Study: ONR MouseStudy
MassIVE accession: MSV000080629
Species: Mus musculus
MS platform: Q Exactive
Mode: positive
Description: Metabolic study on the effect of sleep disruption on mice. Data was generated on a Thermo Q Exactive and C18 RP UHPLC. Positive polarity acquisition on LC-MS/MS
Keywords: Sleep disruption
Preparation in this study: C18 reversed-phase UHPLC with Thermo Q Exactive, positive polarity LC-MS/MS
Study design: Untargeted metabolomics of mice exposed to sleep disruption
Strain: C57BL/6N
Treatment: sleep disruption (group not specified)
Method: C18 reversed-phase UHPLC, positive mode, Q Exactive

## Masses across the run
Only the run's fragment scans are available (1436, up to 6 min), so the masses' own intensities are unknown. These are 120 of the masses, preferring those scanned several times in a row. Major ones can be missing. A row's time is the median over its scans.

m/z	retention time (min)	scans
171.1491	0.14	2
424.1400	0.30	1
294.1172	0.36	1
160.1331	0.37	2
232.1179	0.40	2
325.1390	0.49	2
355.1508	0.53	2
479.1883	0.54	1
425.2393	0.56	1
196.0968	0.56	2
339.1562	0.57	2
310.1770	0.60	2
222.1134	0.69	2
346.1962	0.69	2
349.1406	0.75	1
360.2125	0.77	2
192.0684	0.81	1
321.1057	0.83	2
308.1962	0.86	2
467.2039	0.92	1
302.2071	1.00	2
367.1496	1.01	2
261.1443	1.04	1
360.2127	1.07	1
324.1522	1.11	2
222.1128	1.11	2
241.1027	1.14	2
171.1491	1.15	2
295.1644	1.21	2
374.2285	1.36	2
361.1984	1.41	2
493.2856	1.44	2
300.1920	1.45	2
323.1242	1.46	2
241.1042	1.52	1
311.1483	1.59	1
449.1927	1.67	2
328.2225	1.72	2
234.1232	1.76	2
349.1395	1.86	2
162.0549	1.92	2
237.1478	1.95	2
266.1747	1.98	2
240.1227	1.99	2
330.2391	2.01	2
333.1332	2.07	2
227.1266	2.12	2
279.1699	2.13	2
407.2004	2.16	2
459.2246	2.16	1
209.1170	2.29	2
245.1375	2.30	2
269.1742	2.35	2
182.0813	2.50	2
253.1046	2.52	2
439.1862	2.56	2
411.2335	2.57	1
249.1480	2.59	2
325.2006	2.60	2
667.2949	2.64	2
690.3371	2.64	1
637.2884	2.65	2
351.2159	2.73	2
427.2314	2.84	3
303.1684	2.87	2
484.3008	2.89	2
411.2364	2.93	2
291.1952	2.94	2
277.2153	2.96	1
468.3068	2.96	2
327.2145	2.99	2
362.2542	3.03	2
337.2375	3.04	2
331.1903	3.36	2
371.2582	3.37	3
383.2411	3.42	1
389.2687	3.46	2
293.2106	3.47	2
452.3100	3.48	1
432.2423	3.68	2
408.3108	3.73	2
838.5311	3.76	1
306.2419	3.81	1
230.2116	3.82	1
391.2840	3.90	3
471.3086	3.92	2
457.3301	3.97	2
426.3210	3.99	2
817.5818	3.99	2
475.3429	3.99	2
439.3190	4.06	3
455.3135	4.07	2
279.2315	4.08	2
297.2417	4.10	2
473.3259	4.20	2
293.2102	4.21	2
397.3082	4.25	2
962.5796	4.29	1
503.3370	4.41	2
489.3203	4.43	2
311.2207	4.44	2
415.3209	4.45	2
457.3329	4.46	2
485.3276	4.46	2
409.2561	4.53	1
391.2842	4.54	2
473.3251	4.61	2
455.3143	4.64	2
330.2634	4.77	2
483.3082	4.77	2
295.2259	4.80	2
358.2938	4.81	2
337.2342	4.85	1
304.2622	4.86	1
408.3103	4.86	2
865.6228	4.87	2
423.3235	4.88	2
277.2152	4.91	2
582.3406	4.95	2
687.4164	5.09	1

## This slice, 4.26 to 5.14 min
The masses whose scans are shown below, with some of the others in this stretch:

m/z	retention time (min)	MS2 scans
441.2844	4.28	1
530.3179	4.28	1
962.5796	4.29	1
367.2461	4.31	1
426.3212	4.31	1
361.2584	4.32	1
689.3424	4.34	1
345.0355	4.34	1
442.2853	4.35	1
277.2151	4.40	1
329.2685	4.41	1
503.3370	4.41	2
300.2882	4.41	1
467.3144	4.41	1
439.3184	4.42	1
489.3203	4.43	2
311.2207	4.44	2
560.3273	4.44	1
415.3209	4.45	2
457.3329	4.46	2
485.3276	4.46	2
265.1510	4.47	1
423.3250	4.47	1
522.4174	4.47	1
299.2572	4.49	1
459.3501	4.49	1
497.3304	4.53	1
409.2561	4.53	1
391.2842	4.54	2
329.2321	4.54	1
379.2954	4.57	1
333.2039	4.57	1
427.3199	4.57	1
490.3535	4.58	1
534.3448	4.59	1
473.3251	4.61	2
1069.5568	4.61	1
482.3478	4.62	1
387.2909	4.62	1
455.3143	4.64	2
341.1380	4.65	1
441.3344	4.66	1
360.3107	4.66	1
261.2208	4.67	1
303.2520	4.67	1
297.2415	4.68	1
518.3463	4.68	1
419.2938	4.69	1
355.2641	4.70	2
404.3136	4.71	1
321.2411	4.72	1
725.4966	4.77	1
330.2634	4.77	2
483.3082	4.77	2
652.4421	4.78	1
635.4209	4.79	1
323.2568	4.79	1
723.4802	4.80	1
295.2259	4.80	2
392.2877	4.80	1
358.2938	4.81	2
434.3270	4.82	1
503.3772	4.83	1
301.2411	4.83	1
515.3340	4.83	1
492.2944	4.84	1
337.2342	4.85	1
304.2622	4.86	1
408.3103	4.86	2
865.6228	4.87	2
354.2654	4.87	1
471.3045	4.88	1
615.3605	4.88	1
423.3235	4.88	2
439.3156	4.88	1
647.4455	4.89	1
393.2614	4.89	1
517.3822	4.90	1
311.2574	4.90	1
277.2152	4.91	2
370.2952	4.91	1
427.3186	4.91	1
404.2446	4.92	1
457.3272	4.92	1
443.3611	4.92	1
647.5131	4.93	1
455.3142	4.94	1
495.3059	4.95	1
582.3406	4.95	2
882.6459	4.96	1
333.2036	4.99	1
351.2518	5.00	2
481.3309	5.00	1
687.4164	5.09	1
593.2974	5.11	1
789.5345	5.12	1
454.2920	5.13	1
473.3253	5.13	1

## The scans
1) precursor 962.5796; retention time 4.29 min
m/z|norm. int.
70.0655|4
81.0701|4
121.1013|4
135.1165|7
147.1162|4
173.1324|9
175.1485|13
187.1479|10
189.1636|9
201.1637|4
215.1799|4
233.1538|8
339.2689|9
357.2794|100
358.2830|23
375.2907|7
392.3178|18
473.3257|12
Small ions: 173.1324 C13H17+, 135.1165 C10H15+.

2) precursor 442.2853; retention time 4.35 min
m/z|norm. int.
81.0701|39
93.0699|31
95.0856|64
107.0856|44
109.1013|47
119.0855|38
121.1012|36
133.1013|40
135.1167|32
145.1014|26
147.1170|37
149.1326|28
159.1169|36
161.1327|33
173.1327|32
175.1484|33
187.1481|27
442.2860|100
Tentative formulas, best first: C29H36N3O+ 0.49. Small ions: 173.1327 C13H17+, 161.1327 C12H17+, 159.1169 C12H15+, 149.1326 C11H17+, 147.1170 C11H15+, 145.1014 C11H13+, 135.1167 C10H15+, 119.0855 C9H11+, 109.1013 C8H13+, 107.0856 C8H11+, 95.0856 C7H11+, 93.0699 C7H9+, 81.0701 C6H9+.

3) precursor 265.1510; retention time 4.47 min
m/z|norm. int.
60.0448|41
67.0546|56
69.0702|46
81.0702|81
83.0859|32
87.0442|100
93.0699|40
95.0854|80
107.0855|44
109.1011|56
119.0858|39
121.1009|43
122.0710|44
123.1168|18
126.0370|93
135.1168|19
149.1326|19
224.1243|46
Small ions: 135.1168 C10H15+, 123.1168 C9H15+, 109.1011 C8H13+, 107.0855 C8H11+, 95.0854 C7H11+, 93.0699 C7H9+, 87.0442 C4H7O2+, 83.0859 C6H11+, 81.0702 C6H9+, 69.0702 C5H9+, 67.0546 C5H7+, 60.0448 C2H6NO+.

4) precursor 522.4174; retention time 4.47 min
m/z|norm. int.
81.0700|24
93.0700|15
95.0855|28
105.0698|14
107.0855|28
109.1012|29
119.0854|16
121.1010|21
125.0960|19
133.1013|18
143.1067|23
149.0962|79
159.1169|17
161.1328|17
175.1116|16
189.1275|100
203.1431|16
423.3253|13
Best ion formula, uncertain: C31H56NO5+. (p = 0.51).
Fragment ions:
m/z 423.3253 C29H43O2+
m/z 203.1431 C14H19O+
m/z 189.1275 C13H17O+
m/z 175.1116 C12H15O+
m/z 161.1328 C12H17+
m/z 159.1169 C12H15+
m/z 149.0962 C10H13O+
m/z 143.1067 C8H15O2+
m/z 125.0960 C8H13O+
m/z 119.0854 C9H11+
m/z 109.1012 C8H13+
m/z 107.0855 C8H11+
m/z 105.0698 C8H9+
m/z 95.0855 C7H11+
m/z 93.0700 C7H9+
m/z 81.0700 C6H9+

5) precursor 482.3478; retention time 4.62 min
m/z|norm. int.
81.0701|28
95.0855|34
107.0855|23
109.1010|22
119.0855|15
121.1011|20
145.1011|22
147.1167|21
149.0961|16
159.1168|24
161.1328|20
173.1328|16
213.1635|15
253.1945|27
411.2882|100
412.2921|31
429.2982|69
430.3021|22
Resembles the [M+NH4]+ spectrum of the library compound (CCC1C(O)C2C(CC(O)C3(C)C(C(C)CC(C)C(=O)O)CCC23)C2(C)CCC(O)CC12, m/z 468.3684); the precursor differs by +O -H2. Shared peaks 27, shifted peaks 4. Formula C27H44O6, [M+NH4]+. The formula is firmer than the structure.
Fragment ions:
m/z 429.2982 C27H41O4+ loss of 2 H2O + NH3
m/z 411.2882 C27H39O3+
m/z 253.1945 C19H25+
m/z 213.1635 C16H21+
m/z 173.1328 C13H17+
m/z 161.1328 C12H17+
m/z 159.1168 C12H15+
m/z 149.0961 C10H13O+
m/z 147.1167 C11H15+
m/z 145.1011 C11H13+
m/z 119.0855 C9H11+
m/z 109.1010 C8H13+
m/z 107.0855 C8H11+
m/z 95.0855 C7H11+
m/z 81.0701 C6H9+

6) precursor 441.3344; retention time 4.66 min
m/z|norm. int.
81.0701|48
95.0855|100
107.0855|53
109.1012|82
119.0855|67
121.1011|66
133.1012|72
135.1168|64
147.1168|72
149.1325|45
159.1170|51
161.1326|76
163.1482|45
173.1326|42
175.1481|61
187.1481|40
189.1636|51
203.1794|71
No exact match. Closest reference: Beta-Boswellic acid, CC1CCC2(C)CCC3(C)C(=CCC4C5(C)CCC(O)C(C)(C(=O)O)C5CCC43C)C2C1C ([M+H-H2O]+ 439.3571), shifted by +1.9793 (+O -CH2). 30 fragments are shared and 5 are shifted. That gives C29H45O3+. Treat the relationship as a lead only.
Fragment ions:
m/z 203.1794 C15H23+
m/z 189.1636 C14H21+
m/z 187.1481 C14H19+
m/z 175.1481 C13H19+
m/z 173.1326 C13H17+
m/z 163.1482 C12H19+
m/z 161.1326 C12H17+
m/z 159.1170 C12H15+
m/z 149.1325 C11H17+
m/z 147.1168 C11H15+
m/z 135.1168 C10H15+
m/z 119.0855 C9H11+
m/z 109.1012 C8H13+
m/z 107.0855 C8H11+
m/z 95.0855 C7H11+
m/z 81.0701 C6H9+

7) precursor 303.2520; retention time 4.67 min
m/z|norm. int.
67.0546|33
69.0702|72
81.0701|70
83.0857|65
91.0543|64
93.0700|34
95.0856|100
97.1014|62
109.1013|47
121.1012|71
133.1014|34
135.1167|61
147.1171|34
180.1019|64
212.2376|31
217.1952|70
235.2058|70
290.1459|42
Likely formula C17H34O4 ([M+H]+, ion C17H35O4+). (p = 0.98).
Fragment ions:
m/z 235.2058 C16H27O+
m/z 217.1952 C16H25+
m/z 147.1171 C11H15+
m/z 135.1167 C10H15+
m/z 109.1013 C8H13+
m/z 97.1014 C7H13+
m/z 95.0856 C7H11+
m/z 93.0700 C7H9+
m/z 91.0543 C7H7+
m/z 83.0857 C6H11+
m/z 81.0701 C6H9+
m/z 69.0702 C5H9+
m/z 67.0546 C5H7+
Ranked candidates for C17H34O4 [M+H]+:
methyl 10,16-dihydroxyhexadecanoate, COC(=O)CCCCCCCCC(O)CCCCCCO (0.28)
methyl 9,16-dihydroxyhexadecanoate, COC(=O)CCCCCCCC(O)CCCCCCCO (0.14)
methyl 7,16-dihydroxyhexadecanoate, COC(=O)CCCCCC(O)CCCCCCCCCO (0.04)
methyl 8,16-dihydroxyhexadecanoate, COC(=O)CCCCCCC(O)CCCCCCCCO (0.03)
other (0.51)

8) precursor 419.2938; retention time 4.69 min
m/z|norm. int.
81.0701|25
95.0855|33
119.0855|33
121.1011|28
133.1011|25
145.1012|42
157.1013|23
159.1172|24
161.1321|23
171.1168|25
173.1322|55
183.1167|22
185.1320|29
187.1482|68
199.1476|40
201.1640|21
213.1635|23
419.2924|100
Ion formula C29H39O2+; adduct and structure open. (p = 0.91).
Fragment ions:
m/z 419.2924 precursor
m/z 213.1635 C16H21+
m/z 201.1640 C15H21+
m/z 199.1476 C15H19+
m/z 187.1482 C14H19+
m/z 185.1320 C14H17+
m/z 183.1167 C14H15+
m/z 173.1322 C13H17+
m/z 171.1168 C13H15+
m/z 161.1321 C12H17+
m/z 159.1172 C12H15+
m/z 157.1013 C12H13+
m/z 145.1012 C11H13+
m/z 119.0855 C9H11+
m/z 95.0855 C7H11+
m/z 81.0701 C6H9+

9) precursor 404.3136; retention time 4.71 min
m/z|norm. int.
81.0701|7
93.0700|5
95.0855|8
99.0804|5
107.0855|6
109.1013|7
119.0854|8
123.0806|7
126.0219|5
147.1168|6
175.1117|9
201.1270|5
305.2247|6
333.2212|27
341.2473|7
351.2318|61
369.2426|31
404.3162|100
Small ions: 147.1168 C11H15+, 123.0806 C8H11O+, 119.0854 C9H11+, 109.1013 C8H13+, 107.0855 C8H11+, 99.0804 C6H11O+, 95.0855 C7H11+, 93.0700 C7H9+, 81.0701 C6H9+.

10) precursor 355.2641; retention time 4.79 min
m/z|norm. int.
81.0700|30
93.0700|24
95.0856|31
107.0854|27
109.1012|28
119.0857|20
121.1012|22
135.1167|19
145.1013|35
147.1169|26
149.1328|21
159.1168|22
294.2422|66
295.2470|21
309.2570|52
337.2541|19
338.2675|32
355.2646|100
Best ion formula, uncertain: C24H35O2+. (p = 0.82).
Fragment ions:
m/z 355.2646 precursor
m/z 337.2541 C24H33O+ loss of H2O
m/z 309.2570 C23H33+ loss of CH2O2
m/z 159.1168 C12H15+
m/z 149.1328 C11H17+
m/z 147.1169 C11H15+
m/z 145.1013 C11H13+
m/z 135.1167 C10H15+
m/z 119.0857 C9H11+
m/z 109.1012 C8H13+
m/z 107.0854 C8H11+
m/z 95.0856 C7H11+
m/z 93.0700 C7H9+
m/z 81.0700 C6H9+
Ranked candidates:
12-Ketolithocholic acid, CC(CCC(=O)O)C1CCC2C3CCC4CC(O)CCC4(C)C3CC(=O)C12C as [M+H-2H2O]+ (0.07)
CC(C=CC(=O)O)C1CCC2C3CCC4CCCCC4(C)C3CC(=O)C12C as [M+H-H2O]+ (0.06)
other (0.87)

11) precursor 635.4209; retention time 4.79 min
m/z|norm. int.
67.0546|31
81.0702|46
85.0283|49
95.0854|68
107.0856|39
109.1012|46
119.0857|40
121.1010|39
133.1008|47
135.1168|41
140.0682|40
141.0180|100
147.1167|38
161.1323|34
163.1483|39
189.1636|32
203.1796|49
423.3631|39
Small ions: 163.1483 C12H19+, 161.1323 C12H17+, 147.1167 C11H15+, 135.1168 C10H15+, 119.0857 C9H11+, 109.1012 C8H13+, 107.0856 C8H11+, 95.0854 C7H11+, 85.0283 C4H5O2+, 81.0702 C6H9+, 67.0546 C5H7+.

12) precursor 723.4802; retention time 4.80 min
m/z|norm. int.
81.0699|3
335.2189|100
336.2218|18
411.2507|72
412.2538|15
Best ion formula, uncertain: C42H68NaO8+. This ion alone may not settle the call. (p = 0.64).
Fragment ions:
m/z 411.2507 C24H36NaO4+
m/z 335.2189 C18H32NaO4+

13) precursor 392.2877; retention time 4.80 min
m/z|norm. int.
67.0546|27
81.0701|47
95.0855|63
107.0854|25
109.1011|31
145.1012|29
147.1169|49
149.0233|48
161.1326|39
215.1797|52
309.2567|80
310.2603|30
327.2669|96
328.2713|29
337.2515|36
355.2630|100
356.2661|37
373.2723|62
Tentatively 12-Ketolithocholic acid, CC(CCC(=O)O)C1CCC2C3CCC4CC(O)CCC4(C)C3CC(=O)C12C or a related isomer (C24H38O4, [M+H]+). (p = 0.65) Class: Steroids and steroid derivatives. What was isolated is the M+1 isotope of that ion.

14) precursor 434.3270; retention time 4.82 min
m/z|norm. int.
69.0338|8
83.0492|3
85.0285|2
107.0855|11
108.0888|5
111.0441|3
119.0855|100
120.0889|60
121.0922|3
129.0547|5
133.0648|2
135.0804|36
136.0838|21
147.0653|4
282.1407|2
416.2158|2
Best ion formula, uncertain: C26H44NO4+. A better scan would help confirm this. (p = 0.90).
Fragment ions:
m/z 135.0804 C9H11O+
m/z 129.0547 C6H9O3+
m/z 119.0855 C9H11+
m/z 107.0855 C8H11+
m/z 69.0338 C4H5O+

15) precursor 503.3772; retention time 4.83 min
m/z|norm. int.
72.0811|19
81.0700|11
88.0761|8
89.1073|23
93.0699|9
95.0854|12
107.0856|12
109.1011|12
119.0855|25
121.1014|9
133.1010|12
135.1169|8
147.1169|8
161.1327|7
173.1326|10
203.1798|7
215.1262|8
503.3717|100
Small ions: 173.1326 C13H17+, 161.1327 C12H17+, 147.1169 C11H15+, 135.1169 C10H15+, 119.0855 C9H11+, 109.1011 C8H13+, 107.0856 C8H11+, 95.0854 C7H11+, 93.0699 C7H9+, 89.1073 C4H13N2+, 88.0761 C4H10NO+, 81.0700 C6H9+, 72.0811 C4H10N+.

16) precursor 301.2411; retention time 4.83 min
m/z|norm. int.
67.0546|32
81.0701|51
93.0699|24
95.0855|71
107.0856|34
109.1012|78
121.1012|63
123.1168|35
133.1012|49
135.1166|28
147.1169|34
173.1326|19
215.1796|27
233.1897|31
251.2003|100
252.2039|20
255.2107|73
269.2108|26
Small ions: 123.1168 C9H15+, 109.1012 C8H13+, 95.0855 C7H11+, 93.0699 C7H9+, 81.0701 C6H9+, 67.0546 C5H7+.

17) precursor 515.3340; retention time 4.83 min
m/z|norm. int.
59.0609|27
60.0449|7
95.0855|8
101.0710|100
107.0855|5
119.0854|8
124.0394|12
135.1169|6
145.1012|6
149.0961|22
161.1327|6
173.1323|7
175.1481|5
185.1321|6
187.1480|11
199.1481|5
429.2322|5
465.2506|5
Ion formula C31H47O6+; adduct and structure open. A better scan would help confirm this. Some main peaks are unassigned, so the spectrum may be mixed.

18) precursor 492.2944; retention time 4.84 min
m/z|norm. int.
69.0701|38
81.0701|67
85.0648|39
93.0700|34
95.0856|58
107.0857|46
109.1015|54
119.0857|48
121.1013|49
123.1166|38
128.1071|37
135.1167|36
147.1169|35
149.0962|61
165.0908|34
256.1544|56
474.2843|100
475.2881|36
Tentative formulas, best first: C27H42NO7+ 0.84; C25H43NNaO7+ 0.13. The first would be C27H41NO7 as [M+H]+. Assuming C27H42NO7+: assigned ions: 474.2843 C27H40NO6+, 256.1544 C13H22NO4+, 165.0908 C10H13O2+, 149.0962 C10H13O+, 147.1169 C11H15+, 135.1167 C10H15+, 128.1071 C7H14NO+, 123.1166 C9H15+, 119.0857 C9H11+, 109.1015 C8H13+, 107.0857 C8H11+, 95.0856 C7H11+, 93.0700 C7H9+, 85.0648 C5H9O+, 81.0701 C6H9+, 69.0701 C5H9+. Mass differences fit H2O to 474.2843.

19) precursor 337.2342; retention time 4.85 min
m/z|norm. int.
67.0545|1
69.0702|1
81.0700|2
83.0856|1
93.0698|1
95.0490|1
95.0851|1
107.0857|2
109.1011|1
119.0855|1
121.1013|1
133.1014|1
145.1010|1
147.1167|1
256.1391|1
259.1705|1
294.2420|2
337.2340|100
Likely formula C18H34O4 ([M+Na]+, ion C18H34NaO4+). A better scan would help confirm this. (p = 0.84).
Fragment ions:
m/z 337.2340 precursor
m/z 147.1167 C11H15+
m/z 145.1010 C11H13+
m/z 119.0855 C9H11+
m/z 109.1011 C8H13+
m/z 107.0857 C8H11+
m/z 95.0851 C7H11+
m/z 95.0490 C6H7O+
m/z 93.0698 C7H9+
m/z 83.0856 C6H11+
m/z 81.0700 C6H9+
m/z 69.0702 C5H9+
m/z 67.0545 C5H7+

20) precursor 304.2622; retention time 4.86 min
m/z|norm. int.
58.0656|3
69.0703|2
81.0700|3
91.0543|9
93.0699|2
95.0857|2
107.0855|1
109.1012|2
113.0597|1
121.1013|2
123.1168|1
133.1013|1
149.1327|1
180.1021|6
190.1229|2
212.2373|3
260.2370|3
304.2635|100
Best ion formula, uncertain: C20H34NO+. (p = 0.83).
Fragment ions:
m/z 304.2635 precursor
m/z 260.2370 C18H30N+ loss of C2H4O
m/z 212.2373 C14H30N+ loss of C6H4O
m/z 190.1229 C12H16NO+
m/z 149.1327 C11H17+
m/z 123.1168 C9H15+
m/z 109.1012 C8H13+
m/z 107.0855 C8H11+
m/z 95.0857 C7H11+
m/z 93.0699 C7H9+
m/z 91.0543 C7H7+
m/z 81.0700 C6H9+
m/z 69.0703 C5H9+
m/z 58.0656 C3H8N+

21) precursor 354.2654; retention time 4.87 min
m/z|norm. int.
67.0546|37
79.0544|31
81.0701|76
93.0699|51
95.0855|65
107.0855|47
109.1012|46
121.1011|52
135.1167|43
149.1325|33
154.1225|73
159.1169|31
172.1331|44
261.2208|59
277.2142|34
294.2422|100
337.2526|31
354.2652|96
Likely formula C20H35NO4 ([M+H]+, ion C20H36NO4+). (p = 0.77).
Fragment ions:
m/z 354.2652 precursor
m/z 294.2422 C18H32NO2+ loss of C2H4O2
m/z 261.2208 C18H29O+ loss of C2H7NO3
m/z 172.1331 C9H18NO2+
m/z 159.1169 C12H15+
m/z 154.1225 C9H16NO+
m/z 149.1325 C11H17+
m/z 135.1167 C10H15+
m/z 109.1012 C8H13+
m/z 107.0855 C8H11+
m/z 95.0855 C7H11+
m/z 93.0699 C7H9+
m/z 81.0701 C6H9+
m/z 79.0544 C6H7+
m/z 67.0546 C5H7+

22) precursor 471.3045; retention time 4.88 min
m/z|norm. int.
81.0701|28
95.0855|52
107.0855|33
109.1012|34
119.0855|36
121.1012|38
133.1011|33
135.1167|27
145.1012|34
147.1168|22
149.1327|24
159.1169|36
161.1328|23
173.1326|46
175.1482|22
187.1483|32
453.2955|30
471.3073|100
Tentative formulas, best first: C36H39+ 0.53; C24H43N2O7+ 0.27. Assuming C36H39+: assigned ions: 187.1483 C14H19+, 175.1482 C13H19+, 173.1326 C13H17+, 161.1328 C12H17+, 159.1169 C12H15+, 149.1327 C11H17+, 147.1168 C11H15+, 145.1012 C11H13+, 135.1167 C10H15+, 119.0855 C9H11+, 109.1012 C8H13+, 107.0855 C8H11+, 95.0855 C7H11+, 81.0701 C6H9+.

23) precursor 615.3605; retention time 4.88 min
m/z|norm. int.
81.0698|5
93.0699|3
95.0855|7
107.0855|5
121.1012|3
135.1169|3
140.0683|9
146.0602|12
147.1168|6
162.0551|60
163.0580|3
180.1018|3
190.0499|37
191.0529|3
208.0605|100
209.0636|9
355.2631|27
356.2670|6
Best ion formula, uncertain: C34H51N2O8+. (p = 0.65).
Fragment ions:
m/z 355.2631 C24H35O2+
m/z 208.0605 C10H10NO4+
m/z 190.0499 C10H8NO3+
m/z 162.0551 C9H8NO2+
m/z 147.1168 C11H15+
m/z 146.0602 C9H8NO+
m/z 107.0855 C8H11+
m/z 95.0855 C7H11+
m/z 81.0698 C6H9+

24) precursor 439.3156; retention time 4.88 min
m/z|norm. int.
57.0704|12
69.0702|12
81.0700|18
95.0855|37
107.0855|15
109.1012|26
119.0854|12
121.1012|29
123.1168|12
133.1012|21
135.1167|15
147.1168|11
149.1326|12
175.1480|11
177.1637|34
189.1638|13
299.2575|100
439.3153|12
Best ion formula, uncertain: C27H44NaO3+. This ion alone may not settle the call. (p = 0.71).
Fragment ions:
m/z 439.3153 precursor
m/z 299.2575 C18H35O3+
m/z 189.1638 C14H21+
m/z 177.1637 C13H21+
m/z 175.1480 C13H19+
m/z 149.1326 C11H17+
m/z 147.1168 C11H15+
m/z 135.1167 C10H15+
m/z 123.1168 C9H15+
m/z 119.0854 C9H11+
m/z 109.1012 C8H13+
m/z 107.0855 C8H11+
m/z 95.0855 C7H11+
m/z 81.0700 C6H9+
m/z 69.0702 C5H9+
m/z 57.0704 C4H9+

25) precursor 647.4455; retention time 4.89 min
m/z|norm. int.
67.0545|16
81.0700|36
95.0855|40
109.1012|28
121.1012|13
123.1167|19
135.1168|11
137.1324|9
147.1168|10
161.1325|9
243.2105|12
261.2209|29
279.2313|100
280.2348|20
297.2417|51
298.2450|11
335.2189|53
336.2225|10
Small ions: 161.1325 C12H17+, 147.1168 C11H15+, 137.1324 C10H17+, 135.1168 C10H15+, 123.1167 C9H15+, 109.1012 C8H13+, 95.0855 C7H11+, 81.0700 C6H9+, 67.0545 C5H7+.

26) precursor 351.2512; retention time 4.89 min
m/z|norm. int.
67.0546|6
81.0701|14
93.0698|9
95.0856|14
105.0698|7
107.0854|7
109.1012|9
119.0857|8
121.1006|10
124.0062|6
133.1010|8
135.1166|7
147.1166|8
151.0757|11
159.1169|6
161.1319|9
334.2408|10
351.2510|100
Best ion formula, uncertain: C21H35O4+. A better scan would help confirm this. (p = 0.75).
Fragment ions:
m/z 351.2510 precursor
m/z 161.1319 C12H17+
m/z 159.1169 C12H15+
m/z 151.0757 C9H11O2+
m/z 147.1166 C11H15+
m/z 135.1166 C10H15+
m/z 119.0857 C9H11+
m/z 109.1012 C8H13+
m/z 107.0854 C8H11+
m/z 105.0698 C8H9+
m/z 95.0856 C7H11+
m/z 93.0698 C7H9+
m/z 81.0701 C6H9+
m/z 67.0546 C5H7+

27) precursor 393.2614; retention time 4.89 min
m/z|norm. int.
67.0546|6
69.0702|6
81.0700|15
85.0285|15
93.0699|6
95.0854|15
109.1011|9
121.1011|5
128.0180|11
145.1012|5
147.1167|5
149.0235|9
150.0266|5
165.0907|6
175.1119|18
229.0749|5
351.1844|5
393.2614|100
Likely formula C21H38O5 ([M+Na]+, ion C21H38NaO5+). (p = 0.81).
Fragment ions:
m/z 393.2614 precursor
m/z 175.1119 C12H15O+
m/z 165.0907 C10H13O2+
m/z 147.1167 C11H15+
m/z 145.1012 C11H13+
m/z 109.1011 C8H13+
m/z 95.0854 C7H11+
m/z 93.0699 C7H9+
m/z 85.0285 C4H5O2+
m/z 81.0700 C6H9+
m/z 69.0702 C5H9+
m/z 67.0546 C5H7+

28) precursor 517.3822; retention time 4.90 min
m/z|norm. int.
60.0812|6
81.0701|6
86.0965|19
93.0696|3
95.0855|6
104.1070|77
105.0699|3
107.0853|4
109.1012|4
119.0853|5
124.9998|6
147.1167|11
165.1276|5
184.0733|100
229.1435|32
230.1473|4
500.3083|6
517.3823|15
Small ions: 147.1167 C11H15+, 104.1070 C5H14NO+, 95.0855 C7H11+, 86.0965 C5H12N+, 81.0701 C6H9+, 60.0812 C3H10N+.

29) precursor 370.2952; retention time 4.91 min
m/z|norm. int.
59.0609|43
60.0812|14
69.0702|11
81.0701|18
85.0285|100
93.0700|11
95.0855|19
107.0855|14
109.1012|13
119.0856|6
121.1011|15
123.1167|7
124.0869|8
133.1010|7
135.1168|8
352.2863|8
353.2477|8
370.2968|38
Ion formula C21H40NO4+; adduct and structure open. (p = 0.97).
Fragment ions:
m/z 370.2968 precursor
m/z 352.2863 C21H38NO3+ loss of H2O
m/z 135.1168 C10H15+
m/z 123.1167 C9H15+
m/z 119.0856 C9H11+
m/z 109.1012 C8H13+
m/z 107.0855 C8H11+
m/z 95.0855 C7H11+
m/z 93.0700 C7H9+
m/z 85.0285 C4H5O2+
m/z 81.0701 C6H9+
m/z 69.0702 C5H9+
m/z 60.0812 C3H10N+

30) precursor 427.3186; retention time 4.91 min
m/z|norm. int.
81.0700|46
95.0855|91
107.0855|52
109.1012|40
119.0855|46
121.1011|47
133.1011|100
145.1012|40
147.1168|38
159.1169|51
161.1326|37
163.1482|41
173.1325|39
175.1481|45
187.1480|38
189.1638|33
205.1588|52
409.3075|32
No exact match. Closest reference: Asiatic Acid, CC1CCC2(C(=O)O)CCC3(C)C(=CCC4C5(C)CC(O)C(O)C(C)(CO)C5CCC43C)C2C1C ([M+H-H2O]+ 471.3469), shifted by -44.0262 (-C2H4O). (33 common, 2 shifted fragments) That gives C28H43O3+. The formula is firmer than the structure.
Fragment ions:
m/z 205.1588 C14H21O+
m/z 189.1638 C14H21+
m/z 187.1480 C14H19+
m/z 175.1481 C13H19+
m/z 173.1325 C13H17+
m/z 163.1482 C12H19+
m/z 161.1326 C12H17+
m/z 159.1169 C12H15+
m/z 147.1168 C11H15+
m/z 145.1012 C11H13+
m/z 119.0855 C9H11+
m/z 109.1012 C8H13+
m/z 107.0855 C8H11+
m/z 95.0855 C7H11+
m/z 81.0700 C6H9+

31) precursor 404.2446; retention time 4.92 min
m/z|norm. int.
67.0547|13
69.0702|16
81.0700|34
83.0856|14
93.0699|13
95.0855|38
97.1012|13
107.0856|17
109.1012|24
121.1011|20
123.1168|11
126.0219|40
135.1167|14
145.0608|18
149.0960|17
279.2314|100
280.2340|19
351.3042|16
Tentatively the lipid FA 18:2;O amide of taurine (C20H37NO5S, [M+H]+). (p = 0.65).
Fragment ions:
m/z 279.2314 C18H31O2+
m/z 149.0960 C10H13O+
m/z 135.1167 C10H15+
m/z 126.0219 C2H8NO3S+
m/z 123.1168 C9H15+
m/z 109.1012 C8H13+
m/z 107.0856 C8H11+
m/z 97.1012 C7H13+
m/z 95.0855 C7H11+
m/z 93.0699 C7H9+
m/z 83.0856 C6H11+
m/z 81.0700 C6H9+
m/z 69.0702 C5H9+
m/z 67.0547 C5H7+

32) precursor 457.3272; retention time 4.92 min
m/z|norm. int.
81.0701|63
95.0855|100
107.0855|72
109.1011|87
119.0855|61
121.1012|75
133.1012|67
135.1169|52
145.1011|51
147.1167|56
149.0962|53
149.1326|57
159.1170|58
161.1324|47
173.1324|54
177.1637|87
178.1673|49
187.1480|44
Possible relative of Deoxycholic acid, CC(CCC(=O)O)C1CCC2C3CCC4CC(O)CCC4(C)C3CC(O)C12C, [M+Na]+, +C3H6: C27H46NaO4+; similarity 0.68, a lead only. Tentative formulas, best first: C24H45N2O6+ 0.63. The first would be C24H44N2O6 as [M+H]+. Assuming C24H45N2O6+: assigned product ions: 187.1480 C14H19+, 177.1637 C13H21+, 173.1324 C13H17+, 161.1324 C12H17+, 159.1170 C12H15+, 149.1326 C11H17+, 149.0962 C10H13O+, 147.1167 C11H15+, 145.1011 C11H13+, 135.1169 C10H15+, 119.0855 C9H11+, 109.1011 C8H13+, 107.0855 C8H11+, 95.0855 C7H11+, 81.0701 C6H9+.

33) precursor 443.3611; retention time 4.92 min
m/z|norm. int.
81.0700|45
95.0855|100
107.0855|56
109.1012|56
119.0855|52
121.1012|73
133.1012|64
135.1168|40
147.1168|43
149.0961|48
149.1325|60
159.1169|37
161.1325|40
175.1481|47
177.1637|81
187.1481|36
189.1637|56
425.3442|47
Tentative formulas, best first: C28H47N2O2+ 0.15. Small ions: 161.1325 C12H17+, 159.1169 C12H15+, 149.1325 C11H17+, 149.0961 C10H13O+, 147.1168 C11H15+, 135.1168 C10H15+, 119.0855 C9H11+, 109.1012 C8H13+, 107.0855 C8H11+, 95.0855 C7H11+, 81.0700 C6H9+.

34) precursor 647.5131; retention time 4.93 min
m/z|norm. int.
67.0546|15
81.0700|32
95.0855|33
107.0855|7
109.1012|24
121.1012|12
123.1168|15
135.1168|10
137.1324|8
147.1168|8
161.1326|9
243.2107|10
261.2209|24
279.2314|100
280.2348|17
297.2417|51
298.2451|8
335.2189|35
Tentative formulas, best first: C35H72N2O6P+ 0.23. Small ions: 161.1326 C12H17+, 147.1168 C11H15+, 137.1324 C10H17+, 135.1168 C10H15+, 123.1168 C9H15+, 109.1012 C8H13+, 107.0855 C8H11+, 95.0855 C7H11+, 81.0700 C6H9+, 67.0546 C5H7+.

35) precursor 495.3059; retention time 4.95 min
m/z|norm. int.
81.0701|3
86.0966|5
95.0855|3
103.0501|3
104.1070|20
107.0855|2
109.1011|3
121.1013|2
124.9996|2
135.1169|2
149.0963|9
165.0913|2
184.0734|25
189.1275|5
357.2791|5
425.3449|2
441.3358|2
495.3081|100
Tentative formulas, best first: C26H43N2O7+ 0.43. Small ions: 149.0963 C10H13O+, 135.1169 C10H15+, 109.1011 C8H13+, 107.0855 C8H11+, 104.1070 C5H14NO+, 103.0501 C3H7N2O2+, 95.0855 C7H11+, 86.0966 C5H12N+, 81.0701 C6H9+.

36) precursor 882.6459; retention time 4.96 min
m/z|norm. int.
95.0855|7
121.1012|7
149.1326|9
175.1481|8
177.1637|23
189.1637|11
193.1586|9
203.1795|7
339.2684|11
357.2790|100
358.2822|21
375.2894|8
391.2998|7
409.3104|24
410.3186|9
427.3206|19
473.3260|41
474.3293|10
Best ion formula, uncertain: C53H88NO9+. (p = 0.54).
Fragment ions:
m/z 473.3260 C29H45O5+
m/z 427.3206 C28H43O3+
m/z 409.3104 C28H41O2+
m/z 391.2998 C28H39O+
m/z 375.2894 C24H39O3+
m/z 357.2790 C24H37O2+
m/z 339.2684 C24H35O+
m/z 203.1795 C15H23+
m/z 193.1586 C13H21O+
m/z 189.1637 C14H21+
m/z 177.1637 C13H21+
m/z 175.1481 C13H19+
m/z 149.1326 C11H17+
m/z 95.0855 C7H11+

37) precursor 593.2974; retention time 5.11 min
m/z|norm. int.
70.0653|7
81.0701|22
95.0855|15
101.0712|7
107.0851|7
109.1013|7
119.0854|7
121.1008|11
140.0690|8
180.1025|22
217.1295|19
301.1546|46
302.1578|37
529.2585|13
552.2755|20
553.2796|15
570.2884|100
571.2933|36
Small ions: 119.0854 C9H11+, 109.1013 C8H13+, 107.0851 C8H11+, 101.0712 C4H9N2O+, 95.0855 C7H11+, 81.0701 C6H9+, 70.0653 C4H8N+.

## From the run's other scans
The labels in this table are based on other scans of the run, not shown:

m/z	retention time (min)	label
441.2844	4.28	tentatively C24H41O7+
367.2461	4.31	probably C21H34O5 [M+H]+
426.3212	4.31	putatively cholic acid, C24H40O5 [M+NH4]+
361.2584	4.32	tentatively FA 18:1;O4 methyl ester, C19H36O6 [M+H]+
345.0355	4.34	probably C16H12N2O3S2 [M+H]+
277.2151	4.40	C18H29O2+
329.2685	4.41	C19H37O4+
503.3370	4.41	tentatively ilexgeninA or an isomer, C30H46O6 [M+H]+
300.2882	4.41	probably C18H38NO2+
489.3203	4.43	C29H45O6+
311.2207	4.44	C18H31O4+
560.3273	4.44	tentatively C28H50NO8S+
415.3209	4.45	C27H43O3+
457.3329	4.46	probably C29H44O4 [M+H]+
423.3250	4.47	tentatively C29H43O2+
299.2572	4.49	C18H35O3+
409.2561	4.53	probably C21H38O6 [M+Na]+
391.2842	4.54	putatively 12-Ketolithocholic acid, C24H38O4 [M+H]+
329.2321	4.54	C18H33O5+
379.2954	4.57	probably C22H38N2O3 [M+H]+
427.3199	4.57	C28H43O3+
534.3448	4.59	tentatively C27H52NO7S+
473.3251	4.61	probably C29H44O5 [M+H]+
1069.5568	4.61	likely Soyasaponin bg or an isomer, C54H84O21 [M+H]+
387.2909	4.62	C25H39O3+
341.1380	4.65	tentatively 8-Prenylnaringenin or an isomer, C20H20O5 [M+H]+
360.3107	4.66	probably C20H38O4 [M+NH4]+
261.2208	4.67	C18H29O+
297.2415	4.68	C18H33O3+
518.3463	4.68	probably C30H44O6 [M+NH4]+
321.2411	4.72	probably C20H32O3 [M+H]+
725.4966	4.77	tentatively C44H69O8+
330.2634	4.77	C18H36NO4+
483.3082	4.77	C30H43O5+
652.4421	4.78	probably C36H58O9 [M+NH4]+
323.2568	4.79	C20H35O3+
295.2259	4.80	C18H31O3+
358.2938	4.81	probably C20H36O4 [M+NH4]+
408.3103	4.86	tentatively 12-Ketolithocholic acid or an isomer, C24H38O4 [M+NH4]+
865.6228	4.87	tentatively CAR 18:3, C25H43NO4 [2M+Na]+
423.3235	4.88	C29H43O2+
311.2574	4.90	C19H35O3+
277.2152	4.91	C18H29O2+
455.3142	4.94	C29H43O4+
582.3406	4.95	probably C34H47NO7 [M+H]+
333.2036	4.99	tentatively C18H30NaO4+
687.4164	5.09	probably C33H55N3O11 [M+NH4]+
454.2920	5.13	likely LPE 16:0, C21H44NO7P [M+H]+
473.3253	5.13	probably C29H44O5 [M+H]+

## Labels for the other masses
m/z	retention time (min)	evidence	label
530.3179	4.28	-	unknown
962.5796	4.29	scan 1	unknown
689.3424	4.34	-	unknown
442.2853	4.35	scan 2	unknown
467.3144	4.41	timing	probably [M+H-2H2O]+ of the molecule that gives 503.3370 (tentatively ilexgeninA or an isomer)
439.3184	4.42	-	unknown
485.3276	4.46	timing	probably [M+H-H2O]+ of the molecule that gives 503.3370 (tentatively ilexgeninA or an isomer)
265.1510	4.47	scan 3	unknown
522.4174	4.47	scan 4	tentatively C31H56NO5+
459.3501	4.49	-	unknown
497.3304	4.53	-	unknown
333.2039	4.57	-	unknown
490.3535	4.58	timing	probably [M+NH4]+ of the molecule that gives 473.3251 (C29H44O5)
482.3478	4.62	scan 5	probably C27H44O6 [M+NH4]+
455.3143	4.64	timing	probably [M+H-H2O]+ of the molecule that gives 473.3251 (C29H44O5)
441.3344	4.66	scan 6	C29H45O3+
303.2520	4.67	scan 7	probably C17H34O4 [M+H]+
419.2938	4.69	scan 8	C29H39O2+
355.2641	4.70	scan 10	tentatively C24H35O2+
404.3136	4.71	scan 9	unknown
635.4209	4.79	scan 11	unknown
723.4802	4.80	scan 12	tentatively C42H68NaO8+
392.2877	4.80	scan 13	perhaps an isotope peak of C24H39O4+
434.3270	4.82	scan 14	tentatively C26H44NO4+
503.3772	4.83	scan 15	unknown
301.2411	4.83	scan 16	unknown
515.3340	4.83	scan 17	probably C31H47O6+ (the spectrum may be mixed)
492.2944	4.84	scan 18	unknown
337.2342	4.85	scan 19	probably C18H34O4 [M+Na]+
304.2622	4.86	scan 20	tentatively C20H34NO+
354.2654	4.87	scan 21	probably C20H35NO4 [M+H]+
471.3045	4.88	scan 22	unknown
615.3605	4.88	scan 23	tentatively C34H51N2O8+
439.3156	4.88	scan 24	tentatively C27H44NaO3+
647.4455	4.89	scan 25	unknown
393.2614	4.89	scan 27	probably C21H38O5 [M+Na]+
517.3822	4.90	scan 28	unknown
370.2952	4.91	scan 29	C21H40NO4+
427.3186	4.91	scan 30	C28H43O3+
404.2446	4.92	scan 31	tentatively FA 18:2;O amide of taurine, C20H37NO5S [M+H]+
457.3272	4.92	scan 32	unknown
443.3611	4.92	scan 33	unknown
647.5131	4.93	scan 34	unknown
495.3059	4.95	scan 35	unknown
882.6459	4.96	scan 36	tentatively C53H88NO9+
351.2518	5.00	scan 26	tentatively C21H35O4+
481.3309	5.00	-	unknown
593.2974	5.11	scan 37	unknown
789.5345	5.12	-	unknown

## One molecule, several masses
- At 4.41 min, 3 masses probably come from one molecule, tentatively ilexgeninA or an isomer (C30H46O6): 503.3370 [M+H]+, 485.3276 [M+H-H2O]+ and 467.3144 [M+H-2H2O]+.
- At 4.61 min, 3 masses probably come from one molecule, C29H44O5: 473.3251 [M+H]+, 490.3535 [M+NH4]+ and 455.3143 [M+H-H2O]+.